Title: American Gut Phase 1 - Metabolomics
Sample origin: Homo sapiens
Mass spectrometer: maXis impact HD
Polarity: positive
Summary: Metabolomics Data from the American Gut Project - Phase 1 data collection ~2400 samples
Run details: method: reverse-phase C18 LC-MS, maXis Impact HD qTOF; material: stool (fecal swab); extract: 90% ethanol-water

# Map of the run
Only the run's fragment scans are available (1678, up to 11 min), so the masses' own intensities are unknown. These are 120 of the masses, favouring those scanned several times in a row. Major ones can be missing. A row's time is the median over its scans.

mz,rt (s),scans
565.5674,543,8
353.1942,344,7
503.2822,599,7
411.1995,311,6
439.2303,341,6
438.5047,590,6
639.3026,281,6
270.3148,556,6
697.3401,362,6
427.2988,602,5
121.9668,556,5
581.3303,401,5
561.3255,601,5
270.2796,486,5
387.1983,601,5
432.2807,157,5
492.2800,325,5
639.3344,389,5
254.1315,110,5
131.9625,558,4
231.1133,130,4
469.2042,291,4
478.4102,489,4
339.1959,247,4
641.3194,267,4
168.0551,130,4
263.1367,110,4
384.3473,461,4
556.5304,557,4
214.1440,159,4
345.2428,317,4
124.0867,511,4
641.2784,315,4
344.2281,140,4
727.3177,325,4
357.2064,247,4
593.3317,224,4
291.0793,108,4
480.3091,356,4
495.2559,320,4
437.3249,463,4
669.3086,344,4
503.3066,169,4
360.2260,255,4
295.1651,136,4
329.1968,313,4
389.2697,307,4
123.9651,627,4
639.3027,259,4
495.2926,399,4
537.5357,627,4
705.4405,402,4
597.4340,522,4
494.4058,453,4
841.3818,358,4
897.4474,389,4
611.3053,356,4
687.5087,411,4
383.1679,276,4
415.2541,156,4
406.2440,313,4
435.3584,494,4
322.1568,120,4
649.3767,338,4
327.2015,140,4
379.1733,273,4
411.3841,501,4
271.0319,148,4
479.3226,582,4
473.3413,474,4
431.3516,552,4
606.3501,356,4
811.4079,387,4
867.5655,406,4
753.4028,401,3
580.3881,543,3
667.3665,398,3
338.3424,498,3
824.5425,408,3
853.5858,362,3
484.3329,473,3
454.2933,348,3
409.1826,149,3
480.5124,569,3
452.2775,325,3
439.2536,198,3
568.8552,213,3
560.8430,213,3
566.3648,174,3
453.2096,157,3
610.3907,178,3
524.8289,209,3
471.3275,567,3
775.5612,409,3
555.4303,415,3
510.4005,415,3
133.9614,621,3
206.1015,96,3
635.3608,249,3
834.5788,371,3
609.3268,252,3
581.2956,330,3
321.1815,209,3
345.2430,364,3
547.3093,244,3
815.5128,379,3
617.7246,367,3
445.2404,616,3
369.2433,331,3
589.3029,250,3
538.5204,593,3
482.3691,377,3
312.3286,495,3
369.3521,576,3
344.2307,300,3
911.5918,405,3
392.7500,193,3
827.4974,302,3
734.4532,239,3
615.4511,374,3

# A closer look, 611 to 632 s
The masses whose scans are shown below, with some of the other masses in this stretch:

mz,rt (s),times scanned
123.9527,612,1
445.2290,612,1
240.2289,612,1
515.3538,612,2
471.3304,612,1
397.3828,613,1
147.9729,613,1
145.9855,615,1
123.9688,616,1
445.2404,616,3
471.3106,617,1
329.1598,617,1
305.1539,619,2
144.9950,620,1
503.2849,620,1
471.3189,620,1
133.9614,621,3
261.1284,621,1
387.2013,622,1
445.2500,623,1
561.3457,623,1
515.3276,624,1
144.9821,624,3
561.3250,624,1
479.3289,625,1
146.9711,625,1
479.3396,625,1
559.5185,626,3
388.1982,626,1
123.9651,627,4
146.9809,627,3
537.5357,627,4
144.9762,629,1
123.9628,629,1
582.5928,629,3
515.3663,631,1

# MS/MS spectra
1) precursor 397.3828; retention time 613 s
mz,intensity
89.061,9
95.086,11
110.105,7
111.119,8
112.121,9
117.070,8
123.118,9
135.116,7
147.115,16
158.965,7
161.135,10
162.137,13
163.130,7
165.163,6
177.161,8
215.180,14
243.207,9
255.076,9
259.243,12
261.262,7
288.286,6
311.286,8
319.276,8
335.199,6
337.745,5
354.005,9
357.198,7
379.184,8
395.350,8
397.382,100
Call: Tentative composition C29H49+. A better scan would help confirm this.

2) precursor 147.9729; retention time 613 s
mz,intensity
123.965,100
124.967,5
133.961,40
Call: Likely inorganic or metal-containing ion.

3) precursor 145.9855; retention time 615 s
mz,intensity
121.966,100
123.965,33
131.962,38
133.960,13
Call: Likely inorganic or metal-containing ion.

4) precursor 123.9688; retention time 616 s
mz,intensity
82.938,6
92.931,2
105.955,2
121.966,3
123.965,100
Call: Likely inorganic or metal-containing ion.

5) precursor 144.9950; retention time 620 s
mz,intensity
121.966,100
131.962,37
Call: Likely inorganic or metal-containing ion.

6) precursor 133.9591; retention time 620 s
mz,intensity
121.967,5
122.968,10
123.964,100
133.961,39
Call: Likely inorganic or metal-containing ion.

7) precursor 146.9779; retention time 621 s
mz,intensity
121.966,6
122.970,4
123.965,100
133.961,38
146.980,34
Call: Likely inorganic or metal-containing ion.

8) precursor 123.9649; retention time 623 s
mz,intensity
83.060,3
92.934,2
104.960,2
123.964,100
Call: Likely inorganic or metal-containing ion. A better scan would help confirm this.

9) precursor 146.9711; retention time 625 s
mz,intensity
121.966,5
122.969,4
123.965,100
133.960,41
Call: Likely inorganic or metal-containing ion.

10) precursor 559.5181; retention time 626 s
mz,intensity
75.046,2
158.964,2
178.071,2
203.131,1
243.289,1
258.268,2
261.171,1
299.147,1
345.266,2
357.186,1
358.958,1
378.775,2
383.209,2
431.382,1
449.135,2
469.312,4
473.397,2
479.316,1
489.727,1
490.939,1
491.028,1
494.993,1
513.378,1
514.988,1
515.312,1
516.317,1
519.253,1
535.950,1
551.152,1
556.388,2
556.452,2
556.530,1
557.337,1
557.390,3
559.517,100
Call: Tentative composition C34H68N2NaO2+. This ion alone may not settle the call.

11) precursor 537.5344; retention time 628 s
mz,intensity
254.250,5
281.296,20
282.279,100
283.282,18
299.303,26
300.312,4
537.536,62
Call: Tentatively N-[2-(hexadecanoylamino)ethyl]hexadecanamide, CCCCCCCCCCCCCCCC(=O)NCCNC(=O)CCCCCCCCCCCCCCC or a related isomer (C34H68N2O2, [M+H]+). A better scan would help confirm this.
Fragment ions: 281.296 = C18H37N2+; 282.279 = C18H36NO+; 299.303 = C18H39N2O+; 537.536 = C34H69N2O2+ precursor

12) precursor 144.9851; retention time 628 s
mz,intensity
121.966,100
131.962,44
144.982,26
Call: Likely inorganic or metal-containing ion. A better scan would help confirm this.

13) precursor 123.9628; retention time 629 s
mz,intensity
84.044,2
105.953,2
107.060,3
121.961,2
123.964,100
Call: Likely inorganic or metal-containing ion. A better scan would help confirm this.

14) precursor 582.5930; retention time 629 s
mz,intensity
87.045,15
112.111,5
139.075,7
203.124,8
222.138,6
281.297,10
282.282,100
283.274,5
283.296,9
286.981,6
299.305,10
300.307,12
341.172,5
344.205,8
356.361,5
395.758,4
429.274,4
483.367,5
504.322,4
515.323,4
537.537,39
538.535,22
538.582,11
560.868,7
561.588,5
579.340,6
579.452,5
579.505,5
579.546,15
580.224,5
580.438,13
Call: Tentative composition C36H76N3O2+. A better scan would help confirm this.

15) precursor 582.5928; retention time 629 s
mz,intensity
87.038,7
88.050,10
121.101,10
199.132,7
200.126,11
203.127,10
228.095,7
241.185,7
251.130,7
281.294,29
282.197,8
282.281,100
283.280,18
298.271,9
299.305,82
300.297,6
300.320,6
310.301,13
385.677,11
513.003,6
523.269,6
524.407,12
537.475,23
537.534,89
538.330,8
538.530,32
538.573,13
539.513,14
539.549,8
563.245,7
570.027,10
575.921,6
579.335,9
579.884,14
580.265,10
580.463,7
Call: Tentative composition C36H76N3O2+. A better scan would help confirm this.

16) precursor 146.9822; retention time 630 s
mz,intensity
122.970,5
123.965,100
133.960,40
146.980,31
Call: Likely inorganic or metal-containing ion.

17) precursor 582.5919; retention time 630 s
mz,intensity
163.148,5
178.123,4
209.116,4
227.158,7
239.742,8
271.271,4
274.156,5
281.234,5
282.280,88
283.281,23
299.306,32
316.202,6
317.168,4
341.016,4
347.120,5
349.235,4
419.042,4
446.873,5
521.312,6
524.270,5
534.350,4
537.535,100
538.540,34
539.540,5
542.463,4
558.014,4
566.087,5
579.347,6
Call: Tentatively N-[2-(hexadecanoylamino)ethyl]octadecanamide, CCCCCCCCCCCCCCCCCC(=O)NCCNC(=O)CCCCCCCCCCCCCCC or a related isomer (C36H72N2O2, [M+NH4]+).
Fragment ions: 163.148 = C12H19+; 178.123 = C11H16NO+; 282.280 = C18H36NO+; 299.306 = C18H39N2O+; 537.535 = C34H69N2O2+ (loss of C2H7N)

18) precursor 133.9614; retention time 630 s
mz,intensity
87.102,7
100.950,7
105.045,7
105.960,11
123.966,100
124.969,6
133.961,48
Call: Likely inorganic or metal-containing ion.

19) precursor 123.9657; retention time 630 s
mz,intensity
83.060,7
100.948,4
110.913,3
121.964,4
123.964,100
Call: Likely inorganic or metal-containing ion. A better scan would help confirm this.

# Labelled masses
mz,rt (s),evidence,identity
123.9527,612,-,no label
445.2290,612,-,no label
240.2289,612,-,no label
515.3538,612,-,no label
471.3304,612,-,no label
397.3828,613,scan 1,tentatively C29H49+
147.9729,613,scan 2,probably an inorganic or metal-containing ion
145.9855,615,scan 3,probably an inorganic or metal-containing ion
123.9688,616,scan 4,probably an inorganic or metal-containing ion
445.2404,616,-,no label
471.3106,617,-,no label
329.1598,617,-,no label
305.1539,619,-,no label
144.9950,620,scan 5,probably an inorganic or metal-containing ion
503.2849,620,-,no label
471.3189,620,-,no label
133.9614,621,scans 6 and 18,probably an inorganic or metal-containing ion
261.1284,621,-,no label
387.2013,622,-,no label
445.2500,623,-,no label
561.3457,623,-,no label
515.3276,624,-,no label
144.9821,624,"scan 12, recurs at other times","probably an inorganic or metal-containing ion (perhaps background, or a peak's tail)"
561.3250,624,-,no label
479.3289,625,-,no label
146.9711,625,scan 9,probably an inorganic or metal-containing ion
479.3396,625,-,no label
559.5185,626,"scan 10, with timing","probably [M+Na]+ of the molecule that gives 537.5357 (tentatively N-[2-(hexadecanoylamino)ethyl]hexadecanamide or an isomer), usually a lab contaminant"
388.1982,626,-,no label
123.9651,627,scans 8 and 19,probably an inorganic or metal-containing ion
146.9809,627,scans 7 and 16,probably an inorganic or metal-containing ion
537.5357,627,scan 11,"tentatively N-[2-(hexadecanoylamino)ethyl]hexadecanamide or an isomer, C34H68N2O2 [M+H]+, usually a lab contaminant"
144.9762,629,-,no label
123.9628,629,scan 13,probably an inorganic or metal-containing ion
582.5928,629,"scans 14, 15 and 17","tentatively N-[2-(hexadecanoylamino)ethyl]octadecanamide or an isomer, C36H72N2O2 [M+NH4]+, usually a lab contaminant"
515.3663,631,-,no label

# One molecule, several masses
- At 627 s, 2 masses probably come from one molecule, tentatively N-[2-(hexadecanoylamino)ethyl]hexadecanamide or an isomer (C34H68N2O2), usually a lab contaminant: 537.5357 [M+H]+ and 559.5185 [M+Na]+.